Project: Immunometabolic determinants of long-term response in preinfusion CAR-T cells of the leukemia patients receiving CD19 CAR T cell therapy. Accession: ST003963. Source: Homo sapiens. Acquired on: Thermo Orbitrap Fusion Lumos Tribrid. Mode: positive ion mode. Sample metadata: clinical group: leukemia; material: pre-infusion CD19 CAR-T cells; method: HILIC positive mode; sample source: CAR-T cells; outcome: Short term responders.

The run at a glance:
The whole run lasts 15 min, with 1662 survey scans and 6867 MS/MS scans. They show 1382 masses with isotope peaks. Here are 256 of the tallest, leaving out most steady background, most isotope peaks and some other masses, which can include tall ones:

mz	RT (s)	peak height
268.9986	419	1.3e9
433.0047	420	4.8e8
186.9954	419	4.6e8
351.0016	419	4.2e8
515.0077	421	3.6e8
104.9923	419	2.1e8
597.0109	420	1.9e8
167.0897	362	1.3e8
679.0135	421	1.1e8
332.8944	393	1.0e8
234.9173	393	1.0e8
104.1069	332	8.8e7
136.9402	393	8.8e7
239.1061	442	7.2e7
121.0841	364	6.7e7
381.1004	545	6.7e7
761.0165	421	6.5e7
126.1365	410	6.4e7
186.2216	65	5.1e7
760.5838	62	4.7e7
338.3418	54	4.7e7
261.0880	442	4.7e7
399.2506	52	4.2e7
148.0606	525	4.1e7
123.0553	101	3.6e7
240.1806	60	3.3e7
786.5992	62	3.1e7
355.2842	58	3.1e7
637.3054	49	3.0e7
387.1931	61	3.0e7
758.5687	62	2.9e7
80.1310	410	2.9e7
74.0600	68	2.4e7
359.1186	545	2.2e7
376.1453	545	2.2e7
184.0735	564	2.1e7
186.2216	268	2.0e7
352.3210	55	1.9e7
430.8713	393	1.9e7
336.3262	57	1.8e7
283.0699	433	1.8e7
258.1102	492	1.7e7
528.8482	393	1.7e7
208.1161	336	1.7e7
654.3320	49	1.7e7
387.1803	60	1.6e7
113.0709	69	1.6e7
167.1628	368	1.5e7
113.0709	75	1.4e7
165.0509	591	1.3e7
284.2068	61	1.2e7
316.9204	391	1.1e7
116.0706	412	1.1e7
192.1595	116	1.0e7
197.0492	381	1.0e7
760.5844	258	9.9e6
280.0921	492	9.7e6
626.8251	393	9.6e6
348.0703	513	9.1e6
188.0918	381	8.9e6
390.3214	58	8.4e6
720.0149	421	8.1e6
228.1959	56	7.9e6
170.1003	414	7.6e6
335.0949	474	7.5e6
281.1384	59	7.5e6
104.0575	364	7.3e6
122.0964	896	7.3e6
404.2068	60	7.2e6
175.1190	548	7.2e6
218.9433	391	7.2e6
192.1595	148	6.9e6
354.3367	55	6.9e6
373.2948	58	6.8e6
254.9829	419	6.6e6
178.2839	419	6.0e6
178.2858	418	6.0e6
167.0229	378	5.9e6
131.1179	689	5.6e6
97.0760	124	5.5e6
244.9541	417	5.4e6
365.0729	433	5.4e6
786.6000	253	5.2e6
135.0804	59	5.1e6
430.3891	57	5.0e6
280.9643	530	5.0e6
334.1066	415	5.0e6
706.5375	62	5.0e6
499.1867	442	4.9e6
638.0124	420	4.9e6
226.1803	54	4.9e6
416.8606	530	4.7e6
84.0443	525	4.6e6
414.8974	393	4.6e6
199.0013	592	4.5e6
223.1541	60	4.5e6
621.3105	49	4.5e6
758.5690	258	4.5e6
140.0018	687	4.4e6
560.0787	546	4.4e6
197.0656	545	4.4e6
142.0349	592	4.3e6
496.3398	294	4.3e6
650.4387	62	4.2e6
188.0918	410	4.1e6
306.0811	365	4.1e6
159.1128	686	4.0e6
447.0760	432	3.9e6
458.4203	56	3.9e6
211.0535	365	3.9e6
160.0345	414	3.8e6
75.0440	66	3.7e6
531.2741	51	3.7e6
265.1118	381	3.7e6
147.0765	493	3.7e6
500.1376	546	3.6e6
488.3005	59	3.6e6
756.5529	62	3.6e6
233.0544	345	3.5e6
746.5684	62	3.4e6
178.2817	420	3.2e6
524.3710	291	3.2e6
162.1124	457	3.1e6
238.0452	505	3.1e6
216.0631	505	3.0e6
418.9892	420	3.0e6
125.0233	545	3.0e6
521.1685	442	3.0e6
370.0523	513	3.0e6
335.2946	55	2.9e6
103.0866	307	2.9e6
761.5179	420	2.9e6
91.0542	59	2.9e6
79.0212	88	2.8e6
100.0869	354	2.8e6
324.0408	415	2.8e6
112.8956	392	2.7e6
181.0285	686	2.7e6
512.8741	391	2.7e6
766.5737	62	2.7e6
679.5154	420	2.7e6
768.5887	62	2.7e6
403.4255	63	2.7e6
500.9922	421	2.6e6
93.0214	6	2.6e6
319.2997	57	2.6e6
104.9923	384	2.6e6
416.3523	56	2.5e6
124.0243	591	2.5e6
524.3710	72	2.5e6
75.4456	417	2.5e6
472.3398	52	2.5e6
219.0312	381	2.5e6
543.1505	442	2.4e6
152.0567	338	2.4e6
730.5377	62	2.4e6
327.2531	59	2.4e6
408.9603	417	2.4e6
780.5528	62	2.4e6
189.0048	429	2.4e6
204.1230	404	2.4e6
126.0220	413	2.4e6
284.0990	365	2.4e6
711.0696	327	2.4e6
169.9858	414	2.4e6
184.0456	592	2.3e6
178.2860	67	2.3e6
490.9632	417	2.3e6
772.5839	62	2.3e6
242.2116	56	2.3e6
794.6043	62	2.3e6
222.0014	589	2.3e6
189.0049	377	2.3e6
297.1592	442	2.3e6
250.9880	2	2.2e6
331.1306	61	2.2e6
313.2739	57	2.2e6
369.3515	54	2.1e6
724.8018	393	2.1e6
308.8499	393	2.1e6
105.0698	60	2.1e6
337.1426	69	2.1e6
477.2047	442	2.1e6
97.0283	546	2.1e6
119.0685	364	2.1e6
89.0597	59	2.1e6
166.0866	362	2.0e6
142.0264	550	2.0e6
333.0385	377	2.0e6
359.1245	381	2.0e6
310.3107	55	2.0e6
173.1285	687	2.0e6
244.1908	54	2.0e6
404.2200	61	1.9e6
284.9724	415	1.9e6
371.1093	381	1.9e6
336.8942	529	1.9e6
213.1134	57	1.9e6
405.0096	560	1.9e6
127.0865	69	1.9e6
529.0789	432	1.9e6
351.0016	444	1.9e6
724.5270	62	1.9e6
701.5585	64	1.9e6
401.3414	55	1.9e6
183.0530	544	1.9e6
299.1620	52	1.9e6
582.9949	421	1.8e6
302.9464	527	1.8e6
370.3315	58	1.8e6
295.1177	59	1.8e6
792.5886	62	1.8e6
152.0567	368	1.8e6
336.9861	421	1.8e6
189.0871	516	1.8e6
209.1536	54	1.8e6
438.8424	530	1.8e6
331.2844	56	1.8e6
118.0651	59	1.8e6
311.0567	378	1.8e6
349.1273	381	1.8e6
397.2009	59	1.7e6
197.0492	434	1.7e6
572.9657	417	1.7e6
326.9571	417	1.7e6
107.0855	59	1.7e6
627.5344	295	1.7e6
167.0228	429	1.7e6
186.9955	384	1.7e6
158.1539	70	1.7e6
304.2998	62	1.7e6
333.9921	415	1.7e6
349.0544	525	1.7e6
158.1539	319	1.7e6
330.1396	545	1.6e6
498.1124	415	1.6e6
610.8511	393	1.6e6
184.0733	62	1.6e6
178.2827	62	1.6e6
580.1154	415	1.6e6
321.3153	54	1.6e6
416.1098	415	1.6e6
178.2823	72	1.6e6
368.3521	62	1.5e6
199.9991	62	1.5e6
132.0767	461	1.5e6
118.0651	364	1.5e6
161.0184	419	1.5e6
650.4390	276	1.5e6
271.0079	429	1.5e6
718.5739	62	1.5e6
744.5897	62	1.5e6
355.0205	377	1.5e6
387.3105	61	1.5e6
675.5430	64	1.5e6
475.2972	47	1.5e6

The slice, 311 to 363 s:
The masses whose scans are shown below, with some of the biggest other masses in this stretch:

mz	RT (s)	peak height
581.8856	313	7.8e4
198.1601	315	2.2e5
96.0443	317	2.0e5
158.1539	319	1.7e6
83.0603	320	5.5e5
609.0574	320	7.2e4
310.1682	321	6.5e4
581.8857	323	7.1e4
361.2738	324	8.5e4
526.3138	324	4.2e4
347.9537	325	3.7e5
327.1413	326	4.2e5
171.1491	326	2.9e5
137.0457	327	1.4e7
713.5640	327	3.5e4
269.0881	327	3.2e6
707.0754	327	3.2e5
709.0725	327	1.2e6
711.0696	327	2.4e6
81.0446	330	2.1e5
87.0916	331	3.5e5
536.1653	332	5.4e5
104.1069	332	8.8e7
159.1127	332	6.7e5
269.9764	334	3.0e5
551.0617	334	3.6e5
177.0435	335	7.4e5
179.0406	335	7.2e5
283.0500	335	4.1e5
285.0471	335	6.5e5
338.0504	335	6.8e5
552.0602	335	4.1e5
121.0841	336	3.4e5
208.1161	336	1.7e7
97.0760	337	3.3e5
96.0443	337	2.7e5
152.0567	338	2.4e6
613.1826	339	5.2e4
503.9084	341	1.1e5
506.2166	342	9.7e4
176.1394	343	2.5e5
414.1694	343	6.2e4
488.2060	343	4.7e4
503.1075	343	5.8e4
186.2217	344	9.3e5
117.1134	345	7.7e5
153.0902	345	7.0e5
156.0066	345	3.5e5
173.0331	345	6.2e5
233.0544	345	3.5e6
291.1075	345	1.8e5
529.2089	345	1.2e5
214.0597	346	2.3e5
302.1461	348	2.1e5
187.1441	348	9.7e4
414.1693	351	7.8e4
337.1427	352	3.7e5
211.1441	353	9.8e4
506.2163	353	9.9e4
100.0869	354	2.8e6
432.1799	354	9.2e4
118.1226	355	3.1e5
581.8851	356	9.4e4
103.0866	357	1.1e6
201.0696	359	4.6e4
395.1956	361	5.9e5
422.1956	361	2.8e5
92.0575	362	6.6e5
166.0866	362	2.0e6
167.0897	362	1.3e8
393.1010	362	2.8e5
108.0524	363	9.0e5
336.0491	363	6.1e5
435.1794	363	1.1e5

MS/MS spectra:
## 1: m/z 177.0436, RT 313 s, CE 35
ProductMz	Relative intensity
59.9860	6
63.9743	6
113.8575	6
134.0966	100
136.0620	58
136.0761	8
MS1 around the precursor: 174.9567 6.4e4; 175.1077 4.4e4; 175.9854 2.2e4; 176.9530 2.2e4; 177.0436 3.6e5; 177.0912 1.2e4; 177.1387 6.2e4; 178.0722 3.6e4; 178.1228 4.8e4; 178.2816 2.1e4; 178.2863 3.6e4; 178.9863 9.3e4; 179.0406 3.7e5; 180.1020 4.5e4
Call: No formula scored well. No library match.

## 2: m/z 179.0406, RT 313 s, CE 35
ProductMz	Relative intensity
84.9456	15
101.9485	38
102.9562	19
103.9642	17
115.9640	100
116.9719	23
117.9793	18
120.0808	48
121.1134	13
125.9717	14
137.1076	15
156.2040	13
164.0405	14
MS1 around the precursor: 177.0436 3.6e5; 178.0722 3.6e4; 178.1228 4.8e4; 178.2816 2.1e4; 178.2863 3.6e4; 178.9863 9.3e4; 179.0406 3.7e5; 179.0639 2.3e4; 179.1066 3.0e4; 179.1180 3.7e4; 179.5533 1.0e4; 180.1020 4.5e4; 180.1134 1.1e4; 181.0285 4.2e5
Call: No formula scored well. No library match.

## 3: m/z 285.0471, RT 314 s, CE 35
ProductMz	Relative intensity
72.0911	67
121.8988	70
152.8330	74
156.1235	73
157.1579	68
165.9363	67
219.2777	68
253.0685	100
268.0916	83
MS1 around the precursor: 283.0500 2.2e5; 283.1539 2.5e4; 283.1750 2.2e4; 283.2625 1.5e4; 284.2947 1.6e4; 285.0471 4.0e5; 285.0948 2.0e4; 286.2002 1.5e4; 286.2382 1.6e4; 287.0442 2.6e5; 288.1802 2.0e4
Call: Tentative composition C10H13N4O2S2+. This scan alone may not settle the call. Much of the strong signal is not assigned to this ion.

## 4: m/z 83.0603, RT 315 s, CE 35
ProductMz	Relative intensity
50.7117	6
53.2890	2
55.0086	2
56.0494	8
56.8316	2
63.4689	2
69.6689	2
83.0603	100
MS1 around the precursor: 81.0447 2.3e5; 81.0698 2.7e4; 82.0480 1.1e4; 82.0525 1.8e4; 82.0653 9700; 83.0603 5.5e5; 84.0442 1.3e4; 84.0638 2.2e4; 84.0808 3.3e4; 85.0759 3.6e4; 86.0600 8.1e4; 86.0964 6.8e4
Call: Composition C4H7N2+; not identified further. This scan alone may not settle the call.

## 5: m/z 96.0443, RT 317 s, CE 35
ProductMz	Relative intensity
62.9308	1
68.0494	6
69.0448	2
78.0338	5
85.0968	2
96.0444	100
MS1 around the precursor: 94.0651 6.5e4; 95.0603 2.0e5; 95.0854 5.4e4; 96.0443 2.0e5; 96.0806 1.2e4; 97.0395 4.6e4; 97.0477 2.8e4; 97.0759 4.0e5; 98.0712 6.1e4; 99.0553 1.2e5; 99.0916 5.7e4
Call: C5H6NO+; most likely C5H5NO as [M+H]+. No structure assigned.
Chance of each structure for C5H5NO [M+H]+: 4-Pyridinol, O=c1cc[nH]cc1, p=0.27; 2-Pyridone, O=c1cccc[nH]1, p=0.04; 3-hydroxypyridine, Oc1cccnc1, p=0.04; not listed, p=0.65
Peaks: 96.0444 = precursor; 78.0338 = C5H4N+ loss of H2O; 68.0494 = C4H6N+ loss of CO

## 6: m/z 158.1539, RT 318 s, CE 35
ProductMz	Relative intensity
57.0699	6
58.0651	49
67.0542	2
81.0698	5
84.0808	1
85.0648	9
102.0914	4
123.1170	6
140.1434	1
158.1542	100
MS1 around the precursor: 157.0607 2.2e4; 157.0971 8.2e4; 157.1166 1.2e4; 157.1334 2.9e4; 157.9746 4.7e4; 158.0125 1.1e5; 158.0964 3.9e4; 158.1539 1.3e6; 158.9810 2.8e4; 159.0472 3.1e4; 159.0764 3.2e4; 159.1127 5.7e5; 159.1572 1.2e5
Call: [M+H]+ of C9H19NO; a weak lead is 2,2,6,6-Tetramethyl-4-piperidinol, CC1(C)CC(O)CC(C)(C)N1 or something close to it.
Chance of each structure for C9H19NO [M+H]+: 2,2,6,6-Tetramethyl-4-piperidinol, CC1(C)CC(O)CC(C)(C)N1, p=0.45; not listed, p=0.55
Peaks: 158.1542 = precursor; 123.1170 = C9H15+ loss of H2O + NH3; 102.0914 = C5H12NO+ loss of C4H8; 85.0648 = C5H9O+ loss of C4H11N; 81.0698 = C6H9+; 67.0542 = C5H7+; 58.0651 = C3H8N+; 57.0699 = C4H9+

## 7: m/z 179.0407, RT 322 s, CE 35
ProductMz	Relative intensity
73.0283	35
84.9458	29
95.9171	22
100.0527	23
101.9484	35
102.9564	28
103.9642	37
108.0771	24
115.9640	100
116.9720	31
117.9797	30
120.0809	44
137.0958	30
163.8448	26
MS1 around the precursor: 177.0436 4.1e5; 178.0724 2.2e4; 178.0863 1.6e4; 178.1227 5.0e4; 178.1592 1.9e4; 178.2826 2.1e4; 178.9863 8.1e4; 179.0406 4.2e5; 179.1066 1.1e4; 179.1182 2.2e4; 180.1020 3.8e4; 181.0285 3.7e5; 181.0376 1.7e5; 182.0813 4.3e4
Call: By mass alone: 73.0283 C3H5O2+. No formula scored well. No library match.

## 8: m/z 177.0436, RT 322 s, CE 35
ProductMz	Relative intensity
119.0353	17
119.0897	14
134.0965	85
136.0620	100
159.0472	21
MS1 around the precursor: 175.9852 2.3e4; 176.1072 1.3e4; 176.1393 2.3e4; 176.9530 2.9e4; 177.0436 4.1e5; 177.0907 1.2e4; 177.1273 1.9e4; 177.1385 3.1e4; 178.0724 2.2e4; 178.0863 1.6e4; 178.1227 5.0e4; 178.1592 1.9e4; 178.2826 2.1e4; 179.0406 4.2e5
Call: No formula scored well. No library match.

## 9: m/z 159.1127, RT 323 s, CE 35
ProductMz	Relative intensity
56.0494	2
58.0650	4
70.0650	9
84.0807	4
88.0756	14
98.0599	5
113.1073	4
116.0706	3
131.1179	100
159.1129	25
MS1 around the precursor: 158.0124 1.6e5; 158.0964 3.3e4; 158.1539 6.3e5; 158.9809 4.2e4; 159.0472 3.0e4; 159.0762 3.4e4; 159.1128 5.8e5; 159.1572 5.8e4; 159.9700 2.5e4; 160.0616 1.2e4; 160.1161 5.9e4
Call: [M+H]+ of C7H14N2O2, probably 4-(2-hydroxyethyl)piperazine-1-carbaldehyde, O=CN1CCN(CCO)CC1.
Chance of each structure for C7H14N2O2 [M+H]+: 4-(2-hydroxyethyl)piperazine-1-carbaldehyde, O=CN1CCN(CCO)CC1, p=0.74; 1-(2-hydroxyethyl)-3-methylpiperazin-2-one, CC1NCCN(CCO)C1=O, p=0.03; not listed, p=0.23
Peaks: 159.1129 = precursor; 131.1179 = C6H15N2O+ loss of CO; 113.1073 = C6H13N2+ loss of CH2O2; 98.0599 = C5H8NO+ loss of C2H7NO; 88.0756 = C4H10NO+ loss of C3H5NO; 70.0650 = C4H8N+ loss of C3H7NO2

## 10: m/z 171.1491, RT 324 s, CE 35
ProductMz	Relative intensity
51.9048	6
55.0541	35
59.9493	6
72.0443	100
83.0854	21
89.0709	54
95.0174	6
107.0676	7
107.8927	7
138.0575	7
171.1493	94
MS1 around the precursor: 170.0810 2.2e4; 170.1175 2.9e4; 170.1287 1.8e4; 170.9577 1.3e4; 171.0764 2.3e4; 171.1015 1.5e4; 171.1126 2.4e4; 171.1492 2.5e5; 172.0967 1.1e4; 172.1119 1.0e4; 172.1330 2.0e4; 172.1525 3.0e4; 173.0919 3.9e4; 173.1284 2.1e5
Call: C9H19N2O+; most likely C9H18N2O as [M+H]+. No structure assigned.
Chance of each structure for C9H18N2O [M+H]+: 3-Cyclohexyl-1,1-dimethylurea, CN(C)C(=O)NC1CCCCC1, p=0.14; not listed, p=0.86
Peaks: 171.1493 = precursor; 89.0709 = C3H9N2O+ loss of C6H10; 83.0854 = C6H11+ loss of C3H8N2O; 72.0443 = C3H6NO+ loss of C6H13N; 55.0541 = C4H7+

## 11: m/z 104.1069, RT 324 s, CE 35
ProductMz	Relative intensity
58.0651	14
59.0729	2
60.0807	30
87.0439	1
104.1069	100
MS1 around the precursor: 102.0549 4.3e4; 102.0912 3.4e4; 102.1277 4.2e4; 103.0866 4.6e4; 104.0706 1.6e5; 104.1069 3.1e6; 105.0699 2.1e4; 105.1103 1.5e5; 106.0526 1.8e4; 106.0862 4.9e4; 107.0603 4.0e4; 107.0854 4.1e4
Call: [M]+ of C5H14NO, probably Choline, C[N+](C)(C)CCO. Class: Organonitrogen compounds.
Chance of each structure for C5H14NO [M]+: Choline, C[N+](C)(C)CCO, p=0.72; not listed, p=0.28
Peaks: 104.1069 = precursor; 60.0807 = C3H10N+ protonated trimethylamine; 58.0651 = C3H8N+ dimethyliminium

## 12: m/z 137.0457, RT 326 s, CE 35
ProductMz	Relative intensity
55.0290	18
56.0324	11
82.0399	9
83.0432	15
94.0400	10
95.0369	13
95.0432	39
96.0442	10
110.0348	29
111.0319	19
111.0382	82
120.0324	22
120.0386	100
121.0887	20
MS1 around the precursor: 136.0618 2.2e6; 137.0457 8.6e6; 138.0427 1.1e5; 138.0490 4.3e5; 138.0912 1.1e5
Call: C5H5N4O+; most likely C5H4N4O as [M+H]+. No structure assigned. Much of the strong signal is not assigned to this ion.

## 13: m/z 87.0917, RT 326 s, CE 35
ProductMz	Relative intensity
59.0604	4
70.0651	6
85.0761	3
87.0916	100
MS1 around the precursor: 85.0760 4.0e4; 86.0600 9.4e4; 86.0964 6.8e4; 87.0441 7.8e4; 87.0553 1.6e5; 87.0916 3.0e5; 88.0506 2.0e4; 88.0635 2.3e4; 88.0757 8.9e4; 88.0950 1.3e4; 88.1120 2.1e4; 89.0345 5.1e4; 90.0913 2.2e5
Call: [M+H]+ of C4H10N2; a weak lead is Piperazine, C1CNCCN1 or something close to it.
Chance of each structure for C4H10N2 [M+H]+: Piperazine, C1CNCCN1, p=0.48; not listed, p=0.52
Peaks: 87.0916 = precursor; 70.0651 = C4H8N+ loss of NH3; 59.0604 = C2H7N2+ loss of C2H4

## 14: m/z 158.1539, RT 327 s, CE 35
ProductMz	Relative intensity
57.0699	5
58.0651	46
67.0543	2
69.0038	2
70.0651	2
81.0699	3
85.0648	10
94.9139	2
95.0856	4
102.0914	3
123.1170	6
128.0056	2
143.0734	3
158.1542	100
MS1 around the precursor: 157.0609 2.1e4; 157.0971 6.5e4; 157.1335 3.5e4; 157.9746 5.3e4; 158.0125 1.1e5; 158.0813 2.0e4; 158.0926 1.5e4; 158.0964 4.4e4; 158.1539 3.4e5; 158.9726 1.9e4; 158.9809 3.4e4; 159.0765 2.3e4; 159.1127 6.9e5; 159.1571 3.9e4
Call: [M+H]+ of C9H19NO; a weak lead is 2,2,6,6-Tetramethyl-4-piperidinol, CC1(C)CC(O)CC(C)(C)N1 or something close to it.
Chance of each structure for C9H19NO [M+H]+: 2,2,6,6-Tetramethyl-4-piperidinol, CC1(C)CC(O)CC(C)(C)N1, p=0.44; not listed, p=0.56
Peaks: 158.1542 = precursor; 123.1170 = C9H15+ loss of H2O + NH3; 102.0914 = C5H12NO+ loss of C4H8; 95.0856 = C7H11+; 85.0648 = C5H9O+ loss of C4H11N; 81.0699 = C6H9+; 58.0651 = C3H8N+; 57.0699 = C4H9+

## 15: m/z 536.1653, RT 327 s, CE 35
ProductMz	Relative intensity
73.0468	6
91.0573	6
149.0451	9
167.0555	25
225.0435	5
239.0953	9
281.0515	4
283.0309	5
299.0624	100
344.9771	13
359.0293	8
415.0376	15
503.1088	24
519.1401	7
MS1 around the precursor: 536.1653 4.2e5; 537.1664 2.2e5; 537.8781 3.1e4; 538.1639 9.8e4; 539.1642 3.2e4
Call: Likely siloxane background ion.

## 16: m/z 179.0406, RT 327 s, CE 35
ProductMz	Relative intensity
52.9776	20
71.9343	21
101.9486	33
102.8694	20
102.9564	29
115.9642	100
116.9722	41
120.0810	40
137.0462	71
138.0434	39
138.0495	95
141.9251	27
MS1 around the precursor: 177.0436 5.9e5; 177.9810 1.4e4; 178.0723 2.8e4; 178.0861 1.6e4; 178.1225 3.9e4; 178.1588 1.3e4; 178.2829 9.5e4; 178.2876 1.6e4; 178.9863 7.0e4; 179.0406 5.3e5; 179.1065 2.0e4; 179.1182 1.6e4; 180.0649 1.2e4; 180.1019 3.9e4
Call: No formula scored well. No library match.

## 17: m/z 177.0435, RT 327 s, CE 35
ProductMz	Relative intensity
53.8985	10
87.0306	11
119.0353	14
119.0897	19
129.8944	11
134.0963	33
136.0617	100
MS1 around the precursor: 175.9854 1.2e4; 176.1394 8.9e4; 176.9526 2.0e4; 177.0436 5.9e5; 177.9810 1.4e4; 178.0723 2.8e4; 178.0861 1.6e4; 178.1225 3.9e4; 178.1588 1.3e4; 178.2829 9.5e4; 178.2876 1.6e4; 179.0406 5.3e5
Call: No formula scored well. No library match.

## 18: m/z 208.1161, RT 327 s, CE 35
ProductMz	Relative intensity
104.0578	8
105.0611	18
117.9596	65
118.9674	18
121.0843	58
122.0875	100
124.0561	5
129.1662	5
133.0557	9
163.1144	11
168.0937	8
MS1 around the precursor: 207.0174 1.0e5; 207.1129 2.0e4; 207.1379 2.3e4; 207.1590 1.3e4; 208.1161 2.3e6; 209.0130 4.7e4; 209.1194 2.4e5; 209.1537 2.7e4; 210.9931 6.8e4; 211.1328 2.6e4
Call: Composition C11H15N2O2+; not identified further. The selected precursor is its M+1 isotope peak.

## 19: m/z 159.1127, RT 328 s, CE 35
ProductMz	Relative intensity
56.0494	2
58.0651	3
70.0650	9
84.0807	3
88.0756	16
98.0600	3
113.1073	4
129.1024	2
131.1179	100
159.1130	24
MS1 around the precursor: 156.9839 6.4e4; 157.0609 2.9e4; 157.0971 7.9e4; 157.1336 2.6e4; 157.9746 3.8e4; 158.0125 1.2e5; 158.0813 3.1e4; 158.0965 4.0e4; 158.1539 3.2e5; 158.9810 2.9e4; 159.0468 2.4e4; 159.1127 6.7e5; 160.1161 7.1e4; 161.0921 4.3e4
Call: [M+H]+ of C7H14N2O2, probably 4-(2-hydroxyethyl)piperazine-1-carbaldehyde, O=CN1CCN(CCO)CC1.
Chance of each structure for C7H14N2O2 [M+H]+: 4-(2-hydroxyethyl)piperazine-1-carbaldehyde, O=CN1CCN(CCO)CC1, p=0.74; 1-(2-hydroxyethyl)-3-methylpiperazin-2-one, CC1NCCN(CCO)C1=O, p=0.03; not listed, p=0.23
Peaks: 159.1130 = precursor; 131.1179 = C6H15N2O+ loss of CO; 113.1073 = C6H13N2+ loss of CH2O2; 88.0756 = C4H10NO+ loss of C3H5NO; 70.0650 = C4H8N+ loss of C3H7NO2

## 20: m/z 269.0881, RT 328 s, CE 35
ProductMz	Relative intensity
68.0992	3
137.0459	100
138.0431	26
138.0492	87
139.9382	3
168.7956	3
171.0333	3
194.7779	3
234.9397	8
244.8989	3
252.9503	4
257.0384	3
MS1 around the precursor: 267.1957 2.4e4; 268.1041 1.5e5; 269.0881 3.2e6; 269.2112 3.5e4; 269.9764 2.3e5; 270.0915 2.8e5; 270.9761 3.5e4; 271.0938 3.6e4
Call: [M+H]+ of C10H12N4O5, probably Inosine, O=c1nc[nH]c2c1ncn2C1OC(CO)C(O)C1O. This scan alone may not settle the call.
Chance of each structure for C10H12N4O5 [M+H]+: Inosine, O=c1nc[nH]c2c1ncn2C1OC(CO)C(O)C1O, p=0.85; not listed, p=0.15
Peaks: 138.0431 = C6H6N2O2+•; 137.0459 = C5H5N4O+ (piece *n1cnc2c(=O)nc[nH]c21)

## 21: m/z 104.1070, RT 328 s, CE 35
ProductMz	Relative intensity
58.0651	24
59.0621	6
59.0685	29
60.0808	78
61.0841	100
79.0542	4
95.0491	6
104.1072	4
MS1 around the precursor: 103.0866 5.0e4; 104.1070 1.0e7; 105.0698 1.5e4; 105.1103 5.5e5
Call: [M]+ of C5H14NO: Choline, C[N+](C)(C)CCO. Much of the strong signal is not assigned to this ion.

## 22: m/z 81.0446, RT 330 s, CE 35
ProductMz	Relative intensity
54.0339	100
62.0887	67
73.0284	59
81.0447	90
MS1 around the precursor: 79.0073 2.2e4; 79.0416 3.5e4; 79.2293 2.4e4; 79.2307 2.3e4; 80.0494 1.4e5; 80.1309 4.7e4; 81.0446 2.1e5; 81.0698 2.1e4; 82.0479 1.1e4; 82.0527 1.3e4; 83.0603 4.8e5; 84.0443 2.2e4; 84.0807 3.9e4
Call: C4H5N2+; most likely C4H4N2 as [M+H]+. No structure assigned.

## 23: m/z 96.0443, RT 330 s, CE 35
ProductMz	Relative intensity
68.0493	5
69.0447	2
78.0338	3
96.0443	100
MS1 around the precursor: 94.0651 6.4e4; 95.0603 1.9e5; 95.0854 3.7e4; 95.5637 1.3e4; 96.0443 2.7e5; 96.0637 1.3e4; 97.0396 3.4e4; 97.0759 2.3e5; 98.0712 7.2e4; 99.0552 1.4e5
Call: C5H6NO+; most likely C5H5NO as [M+H]+. No structure assigned. This scan alone may not settle the call.
Chance of each structure for C5H5NO [M+H]+: 3-hydroxypyridine, Oc1cccnc1, p=0.28; 2-Pyridone, O=c1cccc[nH]1, p=0.10; 4-Pyridinol, O=c1cc[nH]cc1, p=0.09; not listed, p=0.53
Peaks: 96.0443 = precursor; 78.0338 = C5H4N+ loss of H2O; 68.0493 = C4H6N+ loss of CO

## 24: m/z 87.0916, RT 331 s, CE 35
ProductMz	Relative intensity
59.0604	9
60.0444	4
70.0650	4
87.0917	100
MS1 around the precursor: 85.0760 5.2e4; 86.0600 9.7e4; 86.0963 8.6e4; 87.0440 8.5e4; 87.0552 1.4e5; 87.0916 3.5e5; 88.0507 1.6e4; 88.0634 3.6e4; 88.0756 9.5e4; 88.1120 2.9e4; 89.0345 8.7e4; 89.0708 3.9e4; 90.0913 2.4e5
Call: C4H11N2+; most likely C4H10N2 as [M+H]+. No structure assigned.
Chance of each structure for C4H10N2 [M+H]+: Piperazine, C1CNCCN1, p=0.23; 2-methylazetidin-2-amine, CC1(N)CCN1, p=0.05; pyrrolidin-3-amine, NC1CCNC1, p=0.04; not listed, p=0.68
Peaks: 87.0917 = precursor; 70.0650 = C4H8N+ loss of NH3; 59.0604 = C2H7N2+ loss of C2H4

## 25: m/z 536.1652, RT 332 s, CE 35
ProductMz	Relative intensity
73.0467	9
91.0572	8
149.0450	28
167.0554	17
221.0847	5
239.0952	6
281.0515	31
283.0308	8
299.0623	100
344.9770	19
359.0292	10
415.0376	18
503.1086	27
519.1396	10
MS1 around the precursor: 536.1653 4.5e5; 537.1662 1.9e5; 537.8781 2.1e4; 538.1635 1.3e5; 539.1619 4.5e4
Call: Mass differences fit NH3 to 519.1396. By mass alone: 149.0450 C5H9O5+. No formula scored well. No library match.

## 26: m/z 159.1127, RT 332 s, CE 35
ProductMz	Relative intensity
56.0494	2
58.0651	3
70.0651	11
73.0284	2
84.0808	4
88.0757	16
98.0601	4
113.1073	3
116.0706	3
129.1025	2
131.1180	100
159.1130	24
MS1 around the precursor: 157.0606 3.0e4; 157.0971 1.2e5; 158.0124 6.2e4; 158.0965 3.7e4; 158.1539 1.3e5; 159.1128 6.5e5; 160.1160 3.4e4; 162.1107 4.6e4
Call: [M+H]+ of C7H14N2O2, probably 4-(2-hydroxyethyl)piperazine-1-carbaldehyde, O=CN1CCN(CCO)CC1.
Chance of each structure for C7H14N2O2 [M+H]+: 4-(2-hydroxyethyl)piperazine-1-carbaldehyde, O=CN1CCN(CCO)CC1, p=0.74; 1-(2-hydroxyethyl)-3-methylpiperazin-2-one, CC1NCCN(CCO)C1=O, p=0.03; not listed, p=0.23
Peaks: 159.1130 = precursor; 131.1180 = C6H15N2O+ loss of CO; 88.0757 = C4H10NO+ loss of C3H5NO; 70.0651 = C4H8N+ loss of C3H7NO2

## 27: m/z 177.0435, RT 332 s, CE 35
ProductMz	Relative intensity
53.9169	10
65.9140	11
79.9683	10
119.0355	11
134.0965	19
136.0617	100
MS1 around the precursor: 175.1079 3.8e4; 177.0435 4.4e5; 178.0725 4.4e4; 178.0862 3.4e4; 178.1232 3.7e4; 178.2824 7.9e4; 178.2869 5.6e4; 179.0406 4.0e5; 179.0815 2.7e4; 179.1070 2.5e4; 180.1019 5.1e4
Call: No formula scored well. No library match.

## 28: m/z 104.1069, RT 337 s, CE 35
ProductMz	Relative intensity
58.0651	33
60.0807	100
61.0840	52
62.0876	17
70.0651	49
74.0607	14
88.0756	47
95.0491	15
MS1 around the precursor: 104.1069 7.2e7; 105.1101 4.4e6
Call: Composition C5H14NO+; not identified further.
Peaks: 88.0756 = C4H10NO+ loss of CH4; 74.0607 = C3H8NO+ loss of C2H6; 70.0651 = C4H8N+; 60.0807 = C3H10N+ loss of C2H4O; 58.0651 = C3H8N+ loss of C2H6O

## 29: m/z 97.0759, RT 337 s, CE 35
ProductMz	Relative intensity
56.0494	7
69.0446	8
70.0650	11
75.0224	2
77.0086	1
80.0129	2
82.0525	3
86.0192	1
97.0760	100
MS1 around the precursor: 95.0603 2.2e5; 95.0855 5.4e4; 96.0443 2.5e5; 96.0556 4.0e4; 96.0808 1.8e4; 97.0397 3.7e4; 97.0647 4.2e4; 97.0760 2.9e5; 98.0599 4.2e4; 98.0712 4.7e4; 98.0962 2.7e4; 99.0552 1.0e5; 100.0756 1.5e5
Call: Composition C5H9N2+; not identified further.
Peaks: 97.0760 = precursor; 70.0650 = C4H8N+ loss of HCN; 69.0446 = C3H5N2+ loss of C2H4; 56.0494 = C3H6N+ loss of C2H3N

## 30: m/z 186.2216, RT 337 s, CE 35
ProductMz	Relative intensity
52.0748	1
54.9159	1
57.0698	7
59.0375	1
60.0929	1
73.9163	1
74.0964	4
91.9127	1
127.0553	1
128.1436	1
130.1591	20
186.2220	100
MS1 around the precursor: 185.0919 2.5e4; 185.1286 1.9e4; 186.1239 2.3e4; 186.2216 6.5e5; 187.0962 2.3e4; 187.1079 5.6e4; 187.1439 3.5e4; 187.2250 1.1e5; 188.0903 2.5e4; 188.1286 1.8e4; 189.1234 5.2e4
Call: Composition C12H28N+; not identified further.
Peaks: 186.2220 = precursor; 130.1591 = C8H20N+ loss of C4H8; 128.1436 = C8H18N+ loss of C4H10; 74.0964 = C4H12N+; 57.0698 = C4H9+

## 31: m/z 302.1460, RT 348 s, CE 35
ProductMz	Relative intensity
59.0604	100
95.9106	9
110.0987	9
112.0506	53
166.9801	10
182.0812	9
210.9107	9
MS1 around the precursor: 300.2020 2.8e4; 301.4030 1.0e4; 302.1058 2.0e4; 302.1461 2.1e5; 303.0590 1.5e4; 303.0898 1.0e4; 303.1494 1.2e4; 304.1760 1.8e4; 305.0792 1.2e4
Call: Ranked ion formulas (unconfirmed): C11H20N5O5+, score 0.68. Top candidate: [M+H]+ of C11H19N5O5. Under C11H20N5O5+: assigned product ions: 182.0812 C9H12NO3+, 112.0506 C4H6N3O+, 59.0604 C2H7N2+. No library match.

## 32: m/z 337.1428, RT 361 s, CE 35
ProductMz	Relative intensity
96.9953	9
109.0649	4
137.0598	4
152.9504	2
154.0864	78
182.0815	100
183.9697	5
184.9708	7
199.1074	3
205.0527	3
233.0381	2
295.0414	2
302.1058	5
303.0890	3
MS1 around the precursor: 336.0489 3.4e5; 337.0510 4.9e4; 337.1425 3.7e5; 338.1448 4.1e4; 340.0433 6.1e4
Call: Tentative composition C13H25N2O6S+.
Peaks: 302.1058 = C13H20NO5S+ loss of H2O + NH3; 182.0815 = C9H12NO3+; 154.0864 = C8H12NO2+; 96.9953 = CH5O3S+

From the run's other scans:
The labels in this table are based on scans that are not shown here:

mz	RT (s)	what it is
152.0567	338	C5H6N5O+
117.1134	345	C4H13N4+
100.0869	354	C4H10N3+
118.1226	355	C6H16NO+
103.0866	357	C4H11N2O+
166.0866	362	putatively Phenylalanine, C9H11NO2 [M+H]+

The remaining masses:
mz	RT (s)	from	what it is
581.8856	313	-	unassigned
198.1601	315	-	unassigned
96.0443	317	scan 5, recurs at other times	probably C5H5NO [M+H]+ (perhaps background, or a peak's tail)
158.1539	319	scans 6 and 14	tentatively 2,2,6,6-Tetramethyl-4-piperidinol or an isomer, C9H19NO [M+H]+, usually a lab contaminant
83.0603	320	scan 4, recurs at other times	probably C4H7N2+ (perhaps background, or a peak's tail)
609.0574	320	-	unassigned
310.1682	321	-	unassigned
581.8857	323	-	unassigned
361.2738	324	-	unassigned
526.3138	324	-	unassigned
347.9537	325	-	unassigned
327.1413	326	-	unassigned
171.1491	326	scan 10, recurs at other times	probably C9H18N2O [M+H]+ (perhaps background, or a peak's tail)
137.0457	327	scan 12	probably C5H4N4O [M+H]+ (the spectrum may be mixed)
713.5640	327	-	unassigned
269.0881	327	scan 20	likely Inosine, C10H12N4O5 [M+H]+
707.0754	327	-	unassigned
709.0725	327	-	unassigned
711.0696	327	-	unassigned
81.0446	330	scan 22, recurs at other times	probably C4H4N2 [M+H]+ (perhaps background, or a peak's tail)
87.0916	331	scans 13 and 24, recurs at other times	tentatively Piperazine or an isomer, C4H10N2 [M+H]+ (perhaps background, or a peak's tail)
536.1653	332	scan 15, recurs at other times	probably a siloxane background ion (perhaps background, or a peak's tail)
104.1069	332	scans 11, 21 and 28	likely Choline, C5H14NO [M]+
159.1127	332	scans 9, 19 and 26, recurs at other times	likely 4-(2-hydroxyethyl)piperazine-1-carbaldehyde, C7H14N2O2 [M+H]+, usually a lab contaminant (perhaps background, or a peak's tail)
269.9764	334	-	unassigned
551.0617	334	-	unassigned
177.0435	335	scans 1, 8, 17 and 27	unassigned
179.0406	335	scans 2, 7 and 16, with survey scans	probably an isotope peak of 177.0435
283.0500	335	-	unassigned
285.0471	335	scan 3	tentatively C10H13N4O2S2+ (the spectrum may be mixed)
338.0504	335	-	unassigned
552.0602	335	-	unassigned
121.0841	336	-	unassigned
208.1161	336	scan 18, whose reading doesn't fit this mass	unassigned
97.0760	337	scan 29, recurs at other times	C5H9N2+ (perhaps background, or a peak's tail)
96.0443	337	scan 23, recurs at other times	probably C5H5NO [M+H]+ (perhaps background, or a peak's tail)
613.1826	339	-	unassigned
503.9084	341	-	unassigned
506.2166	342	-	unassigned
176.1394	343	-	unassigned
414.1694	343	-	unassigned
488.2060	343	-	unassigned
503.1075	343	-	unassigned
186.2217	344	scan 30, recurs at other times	C12H28N+ (perhaps background, or a peak's tail)
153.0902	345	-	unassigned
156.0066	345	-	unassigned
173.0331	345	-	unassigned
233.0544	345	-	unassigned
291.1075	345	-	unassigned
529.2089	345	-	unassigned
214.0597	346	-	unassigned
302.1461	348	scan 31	unassigned
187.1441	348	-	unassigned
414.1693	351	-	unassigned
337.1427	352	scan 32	tentatively C13H25N2O6S+
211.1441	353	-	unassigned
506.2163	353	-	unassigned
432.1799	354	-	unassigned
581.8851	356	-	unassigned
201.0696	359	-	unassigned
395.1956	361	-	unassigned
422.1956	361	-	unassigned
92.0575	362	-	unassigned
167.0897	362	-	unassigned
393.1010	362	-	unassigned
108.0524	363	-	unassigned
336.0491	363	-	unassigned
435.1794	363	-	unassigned